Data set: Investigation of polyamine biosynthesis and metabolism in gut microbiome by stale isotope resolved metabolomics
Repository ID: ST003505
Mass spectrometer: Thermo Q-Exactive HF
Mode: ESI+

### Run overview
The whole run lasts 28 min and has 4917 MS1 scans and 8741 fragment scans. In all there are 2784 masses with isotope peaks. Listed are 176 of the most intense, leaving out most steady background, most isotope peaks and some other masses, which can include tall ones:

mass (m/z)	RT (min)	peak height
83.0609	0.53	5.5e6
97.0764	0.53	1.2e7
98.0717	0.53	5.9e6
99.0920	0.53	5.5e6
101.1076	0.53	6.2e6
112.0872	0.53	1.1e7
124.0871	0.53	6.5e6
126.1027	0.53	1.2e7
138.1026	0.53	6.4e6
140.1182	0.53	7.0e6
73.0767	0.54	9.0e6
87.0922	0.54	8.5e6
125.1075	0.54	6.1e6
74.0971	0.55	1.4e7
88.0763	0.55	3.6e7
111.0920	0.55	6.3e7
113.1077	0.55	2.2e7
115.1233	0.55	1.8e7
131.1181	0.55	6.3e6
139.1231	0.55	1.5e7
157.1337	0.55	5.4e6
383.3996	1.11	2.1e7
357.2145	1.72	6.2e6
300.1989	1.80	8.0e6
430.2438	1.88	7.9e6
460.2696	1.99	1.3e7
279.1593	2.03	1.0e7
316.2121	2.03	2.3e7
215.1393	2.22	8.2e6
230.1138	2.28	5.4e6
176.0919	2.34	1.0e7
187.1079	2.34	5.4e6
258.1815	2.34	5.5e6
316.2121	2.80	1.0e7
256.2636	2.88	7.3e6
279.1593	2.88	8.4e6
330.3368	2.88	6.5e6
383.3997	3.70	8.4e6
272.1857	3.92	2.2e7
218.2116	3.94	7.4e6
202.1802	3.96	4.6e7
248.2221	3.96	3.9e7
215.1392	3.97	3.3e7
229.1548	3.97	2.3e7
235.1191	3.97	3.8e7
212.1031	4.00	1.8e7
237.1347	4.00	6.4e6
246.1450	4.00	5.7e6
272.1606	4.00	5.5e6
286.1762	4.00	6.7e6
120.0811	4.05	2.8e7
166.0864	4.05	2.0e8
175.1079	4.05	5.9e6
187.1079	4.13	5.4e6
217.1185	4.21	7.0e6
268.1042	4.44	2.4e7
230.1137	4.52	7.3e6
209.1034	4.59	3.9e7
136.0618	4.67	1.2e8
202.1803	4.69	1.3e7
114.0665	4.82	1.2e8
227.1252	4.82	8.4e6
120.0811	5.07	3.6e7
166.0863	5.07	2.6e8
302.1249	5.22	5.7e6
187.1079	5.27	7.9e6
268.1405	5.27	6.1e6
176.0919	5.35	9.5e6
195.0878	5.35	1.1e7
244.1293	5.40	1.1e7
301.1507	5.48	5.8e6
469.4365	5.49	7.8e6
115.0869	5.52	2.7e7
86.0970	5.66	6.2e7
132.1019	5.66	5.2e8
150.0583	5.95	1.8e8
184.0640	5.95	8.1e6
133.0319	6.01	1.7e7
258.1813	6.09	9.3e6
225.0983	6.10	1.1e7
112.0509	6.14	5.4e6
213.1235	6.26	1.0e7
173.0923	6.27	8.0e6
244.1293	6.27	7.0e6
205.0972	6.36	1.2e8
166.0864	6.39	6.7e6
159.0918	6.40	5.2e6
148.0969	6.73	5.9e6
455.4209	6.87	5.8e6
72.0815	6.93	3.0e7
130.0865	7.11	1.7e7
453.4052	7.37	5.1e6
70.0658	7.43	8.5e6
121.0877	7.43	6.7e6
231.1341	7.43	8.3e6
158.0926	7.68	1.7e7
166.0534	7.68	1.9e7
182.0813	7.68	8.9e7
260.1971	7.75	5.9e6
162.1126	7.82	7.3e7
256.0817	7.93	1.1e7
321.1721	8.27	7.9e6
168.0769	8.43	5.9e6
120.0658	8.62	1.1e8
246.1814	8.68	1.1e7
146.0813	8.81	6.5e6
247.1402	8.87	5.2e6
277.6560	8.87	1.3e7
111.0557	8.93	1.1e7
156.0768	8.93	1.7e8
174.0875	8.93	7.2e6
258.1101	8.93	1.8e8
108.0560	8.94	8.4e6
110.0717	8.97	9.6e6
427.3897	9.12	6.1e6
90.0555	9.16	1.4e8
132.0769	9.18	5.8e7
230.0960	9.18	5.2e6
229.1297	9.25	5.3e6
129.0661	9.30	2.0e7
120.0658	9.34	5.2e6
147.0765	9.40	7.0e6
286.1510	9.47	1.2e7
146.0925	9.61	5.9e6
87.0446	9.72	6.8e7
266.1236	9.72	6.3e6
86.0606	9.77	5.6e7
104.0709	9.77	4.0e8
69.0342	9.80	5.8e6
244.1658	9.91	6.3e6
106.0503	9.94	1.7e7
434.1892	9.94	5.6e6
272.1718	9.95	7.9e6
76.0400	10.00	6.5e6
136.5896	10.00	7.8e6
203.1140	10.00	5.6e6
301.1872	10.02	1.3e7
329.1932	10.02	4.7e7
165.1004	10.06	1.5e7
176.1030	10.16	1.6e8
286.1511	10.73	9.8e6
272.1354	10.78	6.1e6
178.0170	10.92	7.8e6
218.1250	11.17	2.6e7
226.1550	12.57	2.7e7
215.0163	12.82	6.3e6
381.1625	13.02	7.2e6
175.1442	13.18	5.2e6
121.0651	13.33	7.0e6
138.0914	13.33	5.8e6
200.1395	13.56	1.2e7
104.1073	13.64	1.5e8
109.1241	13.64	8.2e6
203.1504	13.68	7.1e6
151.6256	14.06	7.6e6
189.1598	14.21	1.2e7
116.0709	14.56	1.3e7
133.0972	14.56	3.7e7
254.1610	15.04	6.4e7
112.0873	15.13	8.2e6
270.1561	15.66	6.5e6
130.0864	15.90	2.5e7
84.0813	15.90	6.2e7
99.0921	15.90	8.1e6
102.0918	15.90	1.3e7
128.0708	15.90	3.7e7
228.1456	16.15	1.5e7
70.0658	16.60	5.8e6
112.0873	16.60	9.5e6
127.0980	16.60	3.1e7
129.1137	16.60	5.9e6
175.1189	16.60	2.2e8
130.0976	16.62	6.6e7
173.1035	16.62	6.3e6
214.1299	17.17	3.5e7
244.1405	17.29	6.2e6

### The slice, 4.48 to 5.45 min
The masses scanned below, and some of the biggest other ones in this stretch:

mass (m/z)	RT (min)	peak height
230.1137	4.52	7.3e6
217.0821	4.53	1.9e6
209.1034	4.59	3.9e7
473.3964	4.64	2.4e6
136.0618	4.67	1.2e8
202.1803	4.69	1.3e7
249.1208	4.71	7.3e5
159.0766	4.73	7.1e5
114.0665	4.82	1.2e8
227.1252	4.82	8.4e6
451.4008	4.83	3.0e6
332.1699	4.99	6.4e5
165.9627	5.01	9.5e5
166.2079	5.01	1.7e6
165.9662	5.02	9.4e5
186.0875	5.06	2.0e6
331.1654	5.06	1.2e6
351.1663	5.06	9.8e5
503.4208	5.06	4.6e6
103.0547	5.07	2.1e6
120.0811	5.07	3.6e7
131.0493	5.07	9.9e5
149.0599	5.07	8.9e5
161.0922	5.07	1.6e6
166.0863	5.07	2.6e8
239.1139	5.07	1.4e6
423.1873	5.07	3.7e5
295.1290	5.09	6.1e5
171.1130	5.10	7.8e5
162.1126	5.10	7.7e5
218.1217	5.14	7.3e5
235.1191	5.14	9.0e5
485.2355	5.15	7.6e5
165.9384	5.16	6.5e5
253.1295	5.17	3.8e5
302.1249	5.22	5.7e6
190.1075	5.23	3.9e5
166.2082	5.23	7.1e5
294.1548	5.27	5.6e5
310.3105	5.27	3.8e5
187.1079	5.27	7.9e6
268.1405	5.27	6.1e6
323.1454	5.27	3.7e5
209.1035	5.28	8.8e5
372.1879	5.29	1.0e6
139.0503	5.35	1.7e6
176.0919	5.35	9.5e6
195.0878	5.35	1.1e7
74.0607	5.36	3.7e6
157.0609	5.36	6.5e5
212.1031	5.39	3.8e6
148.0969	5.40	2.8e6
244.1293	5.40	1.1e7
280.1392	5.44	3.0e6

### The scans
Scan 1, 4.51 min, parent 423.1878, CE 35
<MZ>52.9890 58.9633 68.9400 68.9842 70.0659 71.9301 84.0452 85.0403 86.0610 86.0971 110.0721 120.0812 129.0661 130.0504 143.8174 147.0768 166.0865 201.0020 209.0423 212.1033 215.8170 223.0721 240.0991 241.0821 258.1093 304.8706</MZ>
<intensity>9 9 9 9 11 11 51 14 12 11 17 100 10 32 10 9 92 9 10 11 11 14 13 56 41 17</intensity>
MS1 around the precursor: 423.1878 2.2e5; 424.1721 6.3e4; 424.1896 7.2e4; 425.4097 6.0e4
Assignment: C19H27N4O7+; most likely C19H26N4O7 as [M+H]+. No structure assigned. Confidence 0.97.
Assigned peaks:
- 258.1093 C10H16N3O5+
- 241.0821 C10H13N2O5+
- 240.0991 C10H14N3O4+
- 223.0721 C10H11N2O4+
- 212.1033 C9H14N3O3+
- 166.0865 C9H12NO2+
- 147.0768 C5H11N2O3+
- 130.0504 C5H8NO3+
- 129.0661 C5H9N2O2+
- 120.0812 C8H10N+
- 110.0721 C5H8N3+
- 86.0971 C5H12N+
- 86.0610 C4H8NO+
- 85.0403 C3H5N2O+
- 84.0452 C4H6NO+
- 70.0659 C4H8N+

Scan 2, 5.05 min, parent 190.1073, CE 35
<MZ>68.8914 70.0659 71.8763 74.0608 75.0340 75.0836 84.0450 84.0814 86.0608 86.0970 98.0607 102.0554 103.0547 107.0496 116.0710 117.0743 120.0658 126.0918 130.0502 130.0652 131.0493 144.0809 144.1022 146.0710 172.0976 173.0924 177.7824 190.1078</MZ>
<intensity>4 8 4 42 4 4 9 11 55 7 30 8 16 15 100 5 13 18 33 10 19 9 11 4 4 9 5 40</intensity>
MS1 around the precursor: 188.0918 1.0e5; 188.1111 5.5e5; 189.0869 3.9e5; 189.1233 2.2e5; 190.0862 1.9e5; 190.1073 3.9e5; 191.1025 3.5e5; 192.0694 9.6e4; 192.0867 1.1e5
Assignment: Composition C8H16NO4+; not identified further. Confidence 1.00. Likely class: Carboxylic acids and derivatives.
Assigned peaks:
- 190.1078 C8H16NO4+ (precursor)
- 172.0976 C8H14NO3+ (H2O lost)
- 144.1022 C7H14NO2+ (CH2O2 lost)
- 130.0502 C5H8NO3+ (C3H8O lost)
- 126.0918 C7H12NO+ (CH2O2 + H2O lost)
- 120.0658 C4H10NO3+ (C4H6O lost)
- 116.0710 C5H10NO2+ (C3H6O2 lost)
- 107.0496 C7H7O+
- 102.0554 C4H8NO2+ (C4H8O2 lost)
- 98.0607 C5H8NO+ (C3H8O3 lost)
- 86.0970 C5H12N+
- 86.0608 C4H8NO+
- 84.0814 C5H10N+
- 84.0450 C4H6NO+
- 74.0608 C3H8NO+
- 70.0659 C4H8N+

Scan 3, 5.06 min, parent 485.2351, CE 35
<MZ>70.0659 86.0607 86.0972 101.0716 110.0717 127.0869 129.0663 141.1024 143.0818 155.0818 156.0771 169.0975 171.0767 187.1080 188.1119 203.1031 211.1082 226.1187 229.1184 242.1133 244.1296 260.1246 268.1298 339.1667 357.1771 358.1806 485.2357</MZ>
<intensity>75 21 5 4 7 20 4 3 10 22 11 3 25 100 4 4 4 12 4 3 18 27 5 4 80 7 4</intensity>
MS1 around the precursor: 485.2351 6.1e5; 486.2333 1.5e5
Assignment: C20H33N6O8+; most likely C20H32N6O8 as [M+H]+. No structure assigned. Confidence 0.95. Likely class: Polypeptides.
Assigned peaks:
- 485.2357 C20H33N6O8+ (precursor)
- 357.1771 C15H25N4O6+
- 268.1298 C12H18N3O4+
- 260.1246 C10H18N3O5+
- 244.1296 C10H18N3O4+
- 226.1187 C10H16N3O3+
- 187.1080 C8H15N2O3+
- 171.0767 C7H11N2O3+
- 156.0771 C6H10N3O2+
- 155.0818 C7H11N2O2+
- 143.0818 C6H11N2O2+
- 129.0663 C5H9N2O2+
- 127.0869 C6H11N2O+
- 110.0717 C5H8N3+
- 101.0716 C4H9N2O+
- 86.0972 C5H12N+
- 86.0607 C4H8NO+
- 70.0659 C4H8N+

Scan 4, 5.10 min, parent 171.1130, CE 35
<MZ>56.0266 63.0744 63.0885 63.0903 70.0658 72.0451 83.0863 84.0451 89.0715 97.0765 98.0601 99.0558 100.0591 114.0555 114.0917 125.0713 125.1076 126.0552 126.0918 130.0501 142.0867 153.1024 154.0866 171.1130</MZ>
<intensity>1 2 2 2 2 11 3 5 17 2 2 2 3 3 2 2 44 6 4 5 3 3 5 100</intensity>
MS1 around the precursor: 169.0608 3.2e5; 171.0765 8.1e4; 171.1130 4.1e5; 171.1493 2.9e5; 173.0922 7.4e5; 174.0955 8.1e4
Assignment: Composition C8H15N2O2+; not identified further. Confidence 0.99.
Assigned peaks:
- 171.1130 C8H15N2O2+ (precursor)
- 154.0866 C8H12NO2+ (NH3 lost)
- 153.1024 C8H13N2O+ (H2O lost)
- 142.0867 C7H12NO2+ (CH3N lost)
- 126.0918 C7H12NO+ (CH3NO lost)
- 126.0552 C6H8NO2+ (C2H7N lost)
- 125.1076 C7H13N2+ (CH2O2 lost)
- 125.0713 C6H9N2O+ (C2H6O lost)
- 114.0555 C5H8NO2+ (C3H7N lost)
- 99.0558 C4H7N2O+ (C4H8O lost)
- 89.0715 C3H9N2O+ (C5H6O lost)
- 84.0451 C4H6NO+ (C4H9NO lost)
- 83.0863 C6H11+ (C2H4N2O2 lost)
- 72.0451 C3H6NO+ (C5H9NO lost)
- 70.0658 C4H8N+

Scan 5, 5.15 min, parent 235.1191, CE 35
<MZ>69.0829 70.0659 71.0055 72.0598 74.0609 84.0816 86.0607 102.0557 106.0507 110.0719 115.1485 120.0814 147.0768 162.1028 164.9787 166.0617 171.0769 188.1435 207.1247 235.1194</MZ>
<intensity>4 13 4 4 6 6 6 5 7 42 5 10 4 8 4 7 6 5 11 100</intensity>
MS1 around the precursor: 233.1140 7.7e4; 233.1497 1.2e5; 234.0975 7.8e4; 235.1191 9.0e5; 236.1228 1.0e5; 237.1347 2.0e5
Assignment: Cyclo(his-pro), O=C1C(Cc2cnc[nH]2)N=C(O)C2CCCN12 or a close isomer (C11H14N4O2, [M+H]+). Confidence 0.91. Likely class: Carboxylic acids and derivatives. This scan alone may not settle the call.
Candidates, with the chance of each:
- Cyclo(his-pro), O=C1C(Cc2cnc[nH]2)N=C(O)C2CCCN12 as [M+H]+ (0.48)
- Pro-His, O=C(O)C(Cc1cnc[nH]1)NC(=O)C1CCCN1 as [M+H-H2O]+ (0.08)
- none of these (0.44)
Assigned peaks:
- 235.1194 C11H15N4O2+ (precursor)
- 207.1247 C10H15N4O+ (CO lost)
- 166.0617 C7H8N3O2+ (C4H7N lost)
- 162.1028 C9H12N3+ (C2H3NO2 lost)
- 120.0814 C8H10N+
- 110.0719 C5H8N3+
- 102.0557 C4H8NO2+
- 86.0607 C4H8NO+
- 84.0816 C5H10N+
- 74.0609 C3H8NO+
- 70.0659 C4H8N+

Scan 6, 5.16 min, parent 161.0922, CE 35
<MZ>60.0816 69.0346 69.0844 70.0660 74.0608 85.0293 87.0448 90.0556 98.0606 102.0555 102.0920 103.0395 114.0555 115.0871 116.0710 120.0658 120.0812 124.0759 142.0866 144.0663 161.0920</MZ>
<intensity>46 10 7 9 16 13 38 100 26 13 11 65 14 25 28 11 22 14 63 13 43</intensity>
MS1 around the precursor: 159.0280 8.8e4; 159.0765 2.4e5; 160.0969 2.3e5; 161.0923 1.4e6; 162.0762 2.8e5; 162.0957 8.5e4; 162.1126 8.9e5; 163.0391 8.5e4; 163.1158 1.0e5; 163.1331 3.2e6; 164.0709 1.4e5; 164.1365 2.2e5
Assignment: C6H13N2O3+; most likely C6H12N2O3 as [M+H]+. No structure assigned. Confidence 0.96. Likely class: Carboxylic acids and derivatives.
Candidates for C6H12N2O3 [M+H]+, with the chance of each:
- beta-Ala-Ala, CC(NC(=O)CCN)C(=O)O (0.06)
- alanyl-L-alanine, CC(N)C(=O)NC(C)C(=O)O (0.05)
- none of these (0.89)
Assigned peaks:
- 161.0920 C6H13N2O3+ (precursor)
- 144.0663 C6H10NO3+ (NH3 lost)
- 120.0658 C4H10NO3+ (C2H3N lost)
- 116.0710 C5H10NO2+ (CH3NO lost)
- 115.0871 C5H11N2O+ (CH2O2 lost)
- 114.0555 C5H8NO2+ (CH5NO lost)
- 103.0395 C4H7O3+ (C2H6N2 lost)
- 102.0920 C5H12NO+ (CHNO2 lost)
- 102.0555 C4H8NO2+ (C2H5NO lost)
- 98.0606 C5H8NO+ (CH5NO2 lost)
- 90.0556 C3H8NO2+ (C3H5NO lost)
- 87.0448 C4H7O2+ (C2H6N2O lost)
- 85.0293 C4H5O2+ (C2H8N2O lost)
- 74.0608 C3H8NO+ (C3H5NO2 lost)
- 70.0660 C4H8N+ (C2H5NO3 lost)
- 69.0346 C4H5O+ (C2H8N2O2 lost)
- 60.0816 C3H10N+

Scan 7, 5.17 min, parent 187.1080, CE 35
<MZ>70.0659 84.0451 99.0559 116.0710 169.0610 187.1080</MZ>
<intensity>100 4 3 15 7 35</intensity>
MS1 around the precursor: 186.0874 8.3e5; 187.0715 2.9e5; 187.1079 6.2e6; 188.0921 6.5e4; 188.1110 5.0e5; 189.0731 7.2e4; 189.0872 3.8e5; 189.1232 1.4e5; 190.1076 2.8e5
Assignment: Composition C8H15N2O3+; not identified further. Confidence 1.00. Likely class: Carboxylic acids and derivatives. Possibly formed in the source.
Assigned peaks:
- 187.1080 C8H15N2O3+ (precursor)
- 116.0710 C5H10NO2+ (C3H5NO lost)
- 84.0451 C4H6NO+
- 70.0659 C4H8N+

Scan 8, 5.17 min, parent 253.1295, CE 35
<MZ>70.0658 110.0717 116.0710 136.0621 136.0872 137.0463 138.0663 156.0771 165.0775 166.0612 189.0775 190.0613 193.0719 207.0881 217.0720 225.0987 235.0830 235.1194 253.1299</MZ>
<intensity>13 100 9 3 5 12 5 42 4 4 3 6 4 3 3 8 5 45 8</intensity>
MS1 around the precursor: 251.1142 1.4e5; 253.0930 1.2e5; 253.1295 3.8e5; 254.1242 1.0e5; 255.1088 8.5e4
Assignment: C11H17N4O3+; most likely C11H16N4O3 as [M+H]+. No structure assigned. Confidence 0.99. Likely class: Carboxylic acids and derivatives.
Candidates for C11H16N4O3 [M+H]+, with the chance of each:
- Pro-His, O=C(O)C(Cc1cnc[nH]1)NC(=O)C1CCCN1 (0.38)
- none of these (0.62)
Assigned peaks:
- 253.1299 C11H17N4O3+ (precursor)
- 235.1194 C11H15N4O2+ (H2O lost)
- 225.0987 C9H13N4O3+ (C2H4 lost)
- 190.0613 C9H8N3O2+
- 166.0612 C7H8N3O2+ (C4H9NO lost)
- 165.0775 C7H9N4O+ (C4H8O2 lost)
- 156.0771 C6H10N3O2+ (C5H7NO lost)
- 138.0663 C6H8N3O+
- 137.0463 C5H5N4O+
- 136.0872 C7H10N3+
- 116.0710 C5H10NO2+
- 110.0717 C5H8N3+
- 70.0658 C4H8N+

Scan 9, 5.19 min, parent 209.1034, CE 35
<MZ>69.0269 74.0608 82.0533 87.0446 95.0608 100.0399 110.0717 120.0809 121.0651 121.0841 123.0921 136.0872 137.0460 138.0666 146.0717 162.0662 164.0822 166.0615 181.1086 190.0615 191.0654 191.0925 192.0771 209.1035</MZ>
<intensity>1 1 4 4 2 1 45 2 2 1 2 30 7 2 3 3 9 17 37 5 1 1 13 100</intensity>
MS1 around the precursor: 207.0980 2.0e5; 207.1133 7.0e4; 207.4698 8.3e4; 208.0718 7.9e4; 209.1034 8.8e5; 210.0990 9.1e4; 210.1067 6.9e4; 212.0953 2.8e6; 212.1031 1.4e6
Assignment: Composition C9H13N4O2+; not identified further. Confidence 1.00. Likely class: Carboxylic acids and derivatives.
Assigned peaks:
- 209.1035 C9H13N4O2+ (precursor)
- 192.0771 C9H10N3O2+ (NH3 lost)
- 181.1086 C8H13N4O+ (CO lost)
- 166.0615 C7H8N3O2+ (C2H5N lost)
- 164.0822 C8H10N3O+ (CH3NO lost)
- 162.0662 C8H8N3O+ (CH5NO lost)
- 146.0717 C8H8N3+ (CH5NO2 lost)
- 138.0666 C6H8N3O+ (C3H5NO lost)
- 137.0460 C5H5N4O+ (C4H8O lost)
- 136.0872 C7H10N3+ (C2H3NO2 lost)
- 123.0921 C7H11N2+ (C2H2N2O2 lost)
- 110.0717 C5H8N3+ (C4H5NO2 lost)
- 95.0608 C5H7N2+
- 87.0446 C4H7O2+

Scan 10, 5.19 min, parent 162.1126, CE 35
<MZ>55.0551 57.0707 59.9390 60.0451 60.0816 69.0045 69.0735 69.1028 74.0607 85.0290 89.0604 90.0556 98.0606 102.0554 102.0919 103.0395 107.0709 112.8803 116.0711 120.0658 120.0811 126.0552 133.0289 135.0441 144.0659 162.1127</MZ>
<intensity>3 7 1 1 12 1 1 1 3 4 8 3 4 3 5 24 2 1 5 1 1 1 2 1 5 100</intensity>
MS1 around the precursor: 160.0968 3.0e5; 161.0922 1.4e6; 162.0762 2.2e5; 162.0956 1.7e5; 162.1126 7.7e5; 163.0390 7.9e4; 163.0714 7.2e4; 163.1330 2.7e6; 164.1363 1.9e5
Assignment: Composition C7H16NO3+; not identified further. Confidence 1.00. Likely class: Organonitrogen compounds.
Assigned peaks:
- 162.1127 C7H16NO3+ (precursor)
- 120.0658 C4H10NO3+ (C3H6 lost)
- 116.0711 C5H10NO2+ (C2H6O lost)
- 107.0709 C4H11O3+ (C3H5N lost)
- 103.0395 C4H7O3+ (C3H9N lost)
- 102.0919 C5H12NO+ (C2H4O2 lost)
- 102.0554 C4H8NO2+ (C3H8O lost)
- 98.0606 C5H8NO+
- 90.0556 C3H8NO2+ (C4H8O lost)
- 89.0604 C4H9O2+ (C3H7NO lost)
- 85.0290 C4H5O2+
- 74.0607 C3H8NO+ (C4H8O2 lost)
- 60.0816 C3H10N+
- 57.0707 C4H9+
- 55.0551 C4H7+

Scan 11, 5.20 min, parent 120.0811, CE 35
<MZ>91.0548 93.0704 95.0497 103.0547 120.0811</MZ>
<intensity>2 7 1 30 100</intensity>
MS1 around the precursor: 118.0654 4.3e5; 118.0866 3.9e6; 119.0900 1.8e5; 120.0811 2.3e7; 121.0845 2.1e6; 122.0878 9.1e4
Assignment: Composition C8H10N+; not identified further. Possibly formed in the source. Confidence 1.00.
Assigned peaks:
- 120.0811 C8H10N+ (precursor)
- 103.0547 C8H7+ (NH3 lost)
- 93.0704 C7H9+ (HCN lost)
- 91.0548 C7H7+ (CH3N lost)

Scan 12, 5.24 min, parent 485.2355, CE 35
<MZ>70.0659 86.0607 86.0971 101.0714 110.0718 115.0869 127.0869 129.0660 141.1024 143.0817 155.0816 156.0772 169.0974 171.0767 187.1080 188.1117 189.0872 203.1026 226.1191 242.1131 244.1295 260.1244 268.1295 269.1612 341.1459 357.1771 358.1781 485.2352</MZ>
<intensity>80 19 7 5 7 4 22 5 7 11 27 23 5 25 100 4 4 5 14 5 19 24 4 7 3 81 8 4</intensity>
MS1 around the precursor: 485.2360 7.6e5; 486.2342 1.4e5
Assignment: C20H33N6O8+; most likely C20H32N6O8 as [M+H]+. No structure assigned. Confidence 0.94.
Assigned peaks:
- 485.2352 C20H33N6O8+ (precursor)
- 357.1771 C15H25N4O6+
- 268.1295 C12H18N3O4+
- 260.1244 C10H18N3O5+
- 244.1295 C10H18N3O4+
- 226.1191 C10H16N3O3+
- 203.1026 C8H15N2O4+
- 187.1080 C8H15N2O3+
- 171.0767 C7H11N2O3+
- 169.0974 C8H13N2O2+
- 156.0772 C6H10N3O2+
- 155.0816 C7H11N2O2+
- 143.0817 C6H11N2O2+
- 141.1024 C7H13N2O+
- 129.0660 C5H9N2O2+
- 127.0869 C6H11N2O+
- 115.0869 C5H11N2O+
- 110.0718 C5H8N3+
- 101.0714 C4H9N2O+
- 86.0971 C5H12N+
- 86.0607 C4H8NO+
- 70.0659 C4H8N+

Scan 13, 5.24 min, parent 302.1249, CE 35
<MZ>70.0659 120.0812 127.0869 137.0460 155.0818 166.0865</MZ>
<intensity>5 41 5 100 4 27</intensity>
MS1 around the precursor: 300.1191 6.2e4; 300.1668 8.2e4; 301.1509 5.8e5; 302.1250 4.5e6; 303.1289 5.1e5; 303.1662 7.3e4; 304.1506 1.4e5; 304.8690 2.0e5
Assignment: Level 4: C14H15N5O3 | [M+H]+.
Assigned peaks:
- 166.0865 C9H12NO2+
- 155.0818 C7H11N2O2+
- 137.0460 C5H5N4O+
- 127.0869 C6H11N2O+
- 120.0812 C8H10N+
- 70.0659 C4H8N+

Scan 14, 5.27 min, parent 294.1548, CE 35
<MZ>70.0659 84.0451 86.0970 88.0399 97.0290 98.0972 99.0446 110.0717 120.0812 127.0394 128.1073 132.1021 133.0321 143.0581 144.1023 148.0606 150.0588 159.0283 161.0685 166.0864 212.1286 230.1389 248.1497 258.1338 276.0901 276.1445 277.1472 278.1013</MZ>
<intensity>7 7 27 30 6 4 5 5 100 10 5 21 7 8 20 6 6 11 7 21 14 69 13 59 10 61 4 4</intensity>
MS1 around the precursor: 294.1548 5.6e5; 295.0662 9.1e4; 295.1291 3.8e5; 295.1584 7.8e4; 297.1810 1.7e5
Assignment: C12H24NO7+; most likely C12H23NO7 as [M+H]+. No structure assigned. Confidence 0.90. Likely class: Carboxylic acids and derivatives.
Assigned peaks:
- 276.1445 C12H22NO6+ (H2O lost)
- 258.1338 C12H20NO5+ (2 H2O lost)
- 248.1497 C11H22NO5+ (CH2O2 lost)
- 230.1389 C11H20NO4+ (CH2O2 + H2O lost)
- 212.1286 C11H18NO3+
- 166.0864 C9H12NO2+
- 148.0606 C5H10NO4+
- 144.1023 C7H14NO2+
- 132.1021 C6H14NO2+
- 128.1073 C7H14NO+
- 127.0394 C6H7O3+
- 120.0812 C8H10N+
- 99.0446 C5H7O2+
- 98.0972 C6H12N+
- 97.0290 C5H5O2+
- 88.0399 C3H6NO2+
- 86.0970 C5H12N+
- 84.0451 C4H6NO+
- 70.0659 C4H8N+

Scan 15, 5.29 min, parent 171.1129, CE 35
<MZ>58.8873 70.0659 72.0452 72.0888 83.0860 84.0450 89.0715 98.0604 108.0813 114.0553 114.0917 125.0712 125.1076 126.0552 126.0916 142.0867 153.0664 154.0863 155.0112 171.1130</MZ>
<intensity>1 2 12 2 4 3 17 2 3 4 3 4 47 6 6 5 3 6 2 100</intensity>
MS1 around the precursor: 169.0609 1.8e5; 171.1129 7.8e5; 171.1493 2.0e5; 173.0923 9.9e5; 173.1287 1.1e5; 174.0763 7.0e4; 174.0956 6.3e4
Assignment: Composition C8H15N2O2+; not identified further. Confidence 0.99.
Assigned peaks:
- 171.1130 C8H15N2O2+ (precursor)
- 154.0863 C8H12NO2+ (NH3 lost)
- 142.0867 C7H12NO2+ (CH3N lost)
- 126.0916 C7H12NO+ (CH3NO lost)
- 126.0552 C6H8NO2+ (C2H7N lost)
- 125.1076 C7H13N2+ (CH2O2 lost)
- 125.0712 C6H9N2O+ (C2H6O lost)
- 114.0917 C6H12NO+ (C2H3NO lost)
- 114.0553 C5H8NO2+ (C3H7N lost)
- 108.0813 C7H10N+ (CH5NO2 lost)
- 89.0715 C3H9N2O+ (C5H6O lost)
- 84.0450 C4H6NO+ (C4H9NO lost)
- 83.0860 C6H11+ (C2H4N2O2 lost)
- 72.0452 C3H6NO+ (C5H9NO lost)
- 70.0659 C4H8N+

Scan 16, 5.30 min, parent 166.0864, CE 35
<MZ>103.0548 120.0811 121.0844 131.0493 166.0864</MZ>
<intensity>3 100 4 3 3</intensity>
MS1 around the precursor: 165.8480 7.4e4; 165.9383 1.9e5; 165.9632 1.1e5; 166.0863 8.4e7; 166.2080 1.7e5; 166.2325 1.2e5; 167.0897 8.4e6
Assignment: Composition C9H12NO2+; not identified further. Confidence 1.00. Likely class: Carboxylic acids and derivatives. Possibly formed in the source.
Assigned peaks:
- 166.0864 C9H12NO2+ (precursor)
- 120.0811 C8H10N+ (CH2O2 lost)

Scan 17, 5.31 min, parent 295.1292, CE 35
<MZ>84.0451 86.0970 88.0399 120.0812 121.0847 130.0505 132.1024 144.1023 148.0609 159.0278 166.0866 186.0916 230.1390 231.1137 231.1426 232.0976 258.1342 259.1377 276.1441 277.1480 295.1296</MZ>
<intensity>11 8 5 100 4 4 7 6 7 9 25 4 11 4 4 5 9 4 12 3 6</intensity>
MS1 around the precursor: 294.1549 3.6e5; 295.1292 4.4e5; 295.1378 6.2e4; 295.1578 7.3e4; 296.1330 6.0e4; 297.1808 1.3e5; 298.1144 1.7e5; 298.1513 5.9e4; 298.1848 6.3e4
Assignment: Formula C14H18N2O5, ion [M+H]+. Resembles Glutamylphenylalanine (NC(CCC(=O)NC(Cc1ccccc1)C(=O)O)C(=O)O) but not peak for peak; possibly an isomer. The isomer 4-amino-4-[(1-carboxy-2-phenylethyl)carbamoyl]butanoic acid (NC(CCC(=O)O)C(=O)NC(Cc1ccccc1)C(=O)O) fits about as well.
Assigned peaks:
- 295.1296 C14H19N2O5+ (precursor)
- 232.0976 C13H14NO3+ (CH5NO2 lost)
- 186.0916 C12H12NO+
- 166.0866 C9H12NO2+
- 130.0505 C5H8NO3+
- 120.0812 C8H10N+
- 84.0451 C4H6NO+

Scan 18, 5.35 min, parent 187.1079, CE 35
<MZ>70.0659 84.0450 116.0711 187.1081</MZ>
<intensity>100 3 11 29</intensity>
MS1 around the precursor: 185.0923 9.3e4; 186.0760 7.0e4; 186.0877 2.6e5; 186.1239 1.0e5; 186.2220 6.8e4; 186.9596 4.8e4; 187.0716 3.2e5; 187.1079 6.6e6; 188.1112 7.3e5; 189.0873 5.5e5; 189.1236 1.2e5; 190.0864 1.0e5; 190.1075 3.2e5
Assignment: Composition C8H15N2O3+; not identified further. Confidence 1.00. Likely class: Carboxylic acids and derivatives.
Assigned peaks:
- 187.1081 C8H15N2O3+ (precursor)
- 116.0711 C5H10NO2+ (C3H5NO lost)
- 70.0659 C4H8N+

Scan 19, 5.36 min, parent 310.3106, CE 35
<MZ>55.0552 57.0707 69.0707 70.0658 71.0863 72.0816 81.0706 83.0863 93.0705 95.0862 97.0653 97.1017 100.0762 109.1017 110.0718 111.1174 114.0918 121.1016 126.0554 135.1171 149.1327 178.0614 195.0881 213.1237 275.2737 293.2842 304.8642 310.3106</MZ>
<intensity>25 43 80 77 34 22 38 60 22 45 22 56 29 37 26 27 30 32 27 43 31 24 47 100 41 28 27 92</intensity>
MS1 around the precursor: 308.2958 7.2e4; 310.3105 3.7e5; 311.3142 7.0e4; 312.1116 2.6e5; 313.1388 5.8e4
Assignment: Tentative composition C20H40NO+. Confidence 0.77.
Assigned peaks:
- 310.3106 C20H40NO+ (precursor)
- 293.2842 C20H37O+ (NH3 lost)
- 275.2737 C20H35+ (H2O + NH3 lost)
- 149.1327 C11H17+
- 135.1171 C10H15+
- 121.1016 C9H13+
- 114.0918 C6H12NO+
- 111.1174 C8H15+
- 109.1017 C8H13+
- 100.0762 C5H10NO+
- 97.1017 C7H13+
- 97.0653 C6H9O+
- 95.0862 C7H11+
- 93.0705 C7H9+
- 83.0863 C6H11+
- 81.0706 C6H9+
- 72.0816 C4H10N+
- 71.0863 C5H11+
- 70.0658 C4H8N+
- 69.0707 C5H9+
- 57.0707 C4H9+
- 55.0552 C4H7+

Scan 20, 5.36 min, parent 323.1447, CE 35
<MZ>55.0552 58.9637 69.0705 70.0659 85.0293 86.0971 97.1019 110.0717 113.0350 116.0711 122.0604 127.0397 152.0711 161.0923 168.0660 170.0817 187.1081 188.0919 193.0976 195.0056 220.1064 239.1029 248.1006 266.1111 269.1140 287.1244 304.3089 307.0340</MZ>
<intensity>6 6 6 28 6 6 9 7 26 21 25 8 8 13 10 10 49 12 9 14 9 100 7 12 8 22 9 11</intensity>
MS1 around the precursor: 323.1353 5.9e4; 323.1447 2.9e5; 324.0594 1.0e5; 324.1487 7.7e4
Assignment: C12H23N2O8+; most likely C12H22N2O8 as [M+H]+. No structure assigned. Confidence 0.87.
Assigned peaks:
- 287.1244 C12H19N2O6+ (2 H2O lost)
- 269.1140 C12H17N2O5+ (3 H2O lost)
- 239.1029 C11H15N2O4+
- 193.0976 C10H13N2O2+
- 188.0919 C8H14NO4+
- 187.1081 C8H15N2O3+
- 170.0817 C8H12NO3+
- 168.0660 C8H10NO3+
- 161.0923 C6H13N2O3+
- 152.0711 C8H10NO2+
- 127.0397 C6H7O3+
- 122.0604 C7H8NO+
- 116.0711 C5H10NO2+
- 113.0350 C4H5N2O2+
- 97.1019 C7H13+
- 86.0971 C5H12N+
- 85.0293 C4H5O2+
- 70.0659 C4H8N+
- 69.0705 C5H9+
- 55.0552 C4H7+

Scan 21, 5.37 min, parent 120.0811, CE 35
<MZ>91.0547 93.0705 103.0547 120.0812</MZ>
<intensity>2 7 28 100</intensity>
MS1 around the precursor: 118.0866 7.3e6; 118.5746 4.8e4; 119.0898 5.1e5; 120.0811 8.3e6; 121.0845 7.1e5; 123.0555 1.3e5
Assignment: Elutes with scan 16, which has this ion among its fragments, so it may be a piece broken off in the ion source. Without that clue: Composition C8H10N+; not identified further. Possibly formed in the source. Confidence 1.00.
Assigned peaks:
- 120.0812 C8H10N+ (precursor)
- 103.0547 C8H7+ (NH3 lost)
- 93.0705 C7H9+ (HCN lost)
- 91.0547 C7H7+ (CH3N lost)

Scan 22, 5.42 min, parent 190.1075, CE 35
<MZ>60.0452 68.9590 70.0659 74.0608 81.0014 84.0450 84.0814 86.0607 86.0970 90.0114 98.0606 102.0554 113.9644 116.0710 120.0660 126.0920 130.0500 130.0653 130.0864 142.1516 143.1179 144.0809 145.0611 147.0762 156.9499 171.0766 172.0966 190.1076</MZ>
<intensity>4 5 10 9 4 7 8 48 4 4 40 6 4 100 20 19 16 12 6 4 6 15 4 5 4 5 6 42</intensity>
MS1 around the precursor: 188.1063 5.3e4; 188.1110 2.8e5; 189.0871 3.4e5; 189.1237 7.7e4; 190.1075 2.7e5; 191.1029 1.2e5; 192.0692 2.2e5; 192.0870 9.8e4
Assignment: Composition C8H16NO4+; not identified further. Confidence 1.00.
Assigned peaks:
- 190.1076 C8H16NO4+ (precursor)
- 172.0966 C8H14NO3+ (H2O lost)
- 130.0864 C6H12NO2+ (C2H4O2 lost)
- 130.0500 C5H8NO3+ (C3H8O lost)
- 126.0920 C7H12NO+ (CH2O2 + H2O lost)
- 120.0660 C4H10NO3+ (C4H6O lost)
- 116.0710 C5H10NO2+ (C3H6O2 lost)
- 102.0554 C4H8NO2+ (C4H8O2 lost)
- 98.0606 C5H8NO+ (C3H8O3 lost)
- 86.0970 C5H12N+
- 86.0607 C4H8NO+
- 84.0814 C5H10N+
- 84.0450 C4H6NO+
- 74.0608 C3H8NO+
- 70.0659 C4H8N+

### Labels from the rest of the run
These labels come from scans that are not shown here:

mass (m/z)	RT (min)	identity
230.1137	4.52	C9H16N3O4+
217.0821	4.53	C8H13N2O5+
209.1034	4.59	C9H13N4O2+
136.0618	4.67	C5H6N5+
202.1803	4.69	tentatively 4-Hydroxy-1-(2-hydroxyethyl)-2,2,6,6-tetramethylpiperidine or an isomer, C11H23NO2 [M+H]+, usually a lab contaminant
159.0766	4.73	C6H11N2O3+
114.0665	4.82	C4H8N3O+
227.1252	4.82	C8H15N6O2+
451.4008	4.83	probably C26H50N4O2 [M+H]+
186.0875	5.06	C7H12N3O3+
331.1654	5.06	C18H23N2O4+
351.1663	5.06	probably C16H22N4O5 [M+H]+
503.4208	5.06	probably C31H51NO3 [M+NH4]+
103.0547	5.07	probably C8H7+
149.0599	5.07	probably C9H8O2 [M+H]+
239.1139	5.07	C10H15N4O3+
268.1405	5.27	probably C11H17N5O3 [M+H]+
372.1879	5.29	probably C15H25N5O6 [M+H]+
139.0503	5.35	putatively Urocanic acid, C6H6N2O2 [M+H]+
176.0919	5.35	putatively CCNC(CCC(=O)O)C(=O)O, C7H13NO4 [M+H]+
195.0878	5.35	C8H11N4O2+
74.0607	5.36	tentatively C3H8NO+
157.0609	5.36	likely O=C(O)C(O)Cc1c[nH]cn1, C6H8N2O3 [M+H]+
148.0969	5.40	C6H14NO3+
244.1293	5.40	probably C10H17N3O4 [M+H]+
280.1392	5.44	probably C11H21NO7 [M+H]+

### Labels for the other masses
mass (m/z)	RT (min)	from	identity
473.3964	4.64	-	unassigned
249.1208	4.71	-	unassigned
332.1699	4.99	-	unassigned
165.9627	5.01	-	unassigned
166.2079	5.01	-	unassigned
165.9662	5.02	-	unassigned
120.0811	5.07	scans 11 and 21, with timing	C8H10N+, probably an in-source fragment of the molecule that gives 166.0863 (C9H12NO2+)
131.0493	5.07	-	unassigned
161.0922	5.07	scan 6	probably C6H12N2O3 [M+H]+
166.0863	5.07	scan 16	C9H12NO2+
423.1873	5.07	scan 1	probably C19H26N4O7 [M+H]+
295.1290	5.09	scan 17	tentatively Glutamylphenylalanine or an isomer, C14H18N2O5 [M+H]+
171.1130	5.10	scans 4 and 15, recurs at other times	C8H15N2O2+ (perhaps background, or a peak's tail)
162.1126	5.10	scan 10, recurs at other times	C7H16NO3+ (perhaps background, or a peak's tail)
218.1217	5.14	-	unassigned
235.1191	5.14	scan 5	likely Cyclo(his-pro) or an isomer, C11H14N4O2 [M+H]+
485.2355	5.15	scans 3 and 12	probably C20H32N6O8 [M+H]+
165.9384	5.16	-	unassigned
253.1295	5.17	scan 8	probably C11H16N4O3 [M+H]+
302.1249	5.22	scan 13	probably C14H15N5O3 [M+H]+
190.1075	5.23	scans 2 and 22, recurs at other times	C8H16NO4+ (perhaps background, or a peak's tail)
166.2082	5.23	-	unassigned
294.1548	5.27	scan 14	probably C12H23NO7 [M+H]+
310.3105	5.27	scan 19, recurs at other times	tentatively C20H40NO+ (perhaps background, or a peak's tail)
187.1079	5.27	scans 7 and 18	C8H15N2O3+
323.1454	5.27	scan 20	probably C12H22N2O8 [M+H]+
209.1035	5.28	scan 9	C9H13N4O2+
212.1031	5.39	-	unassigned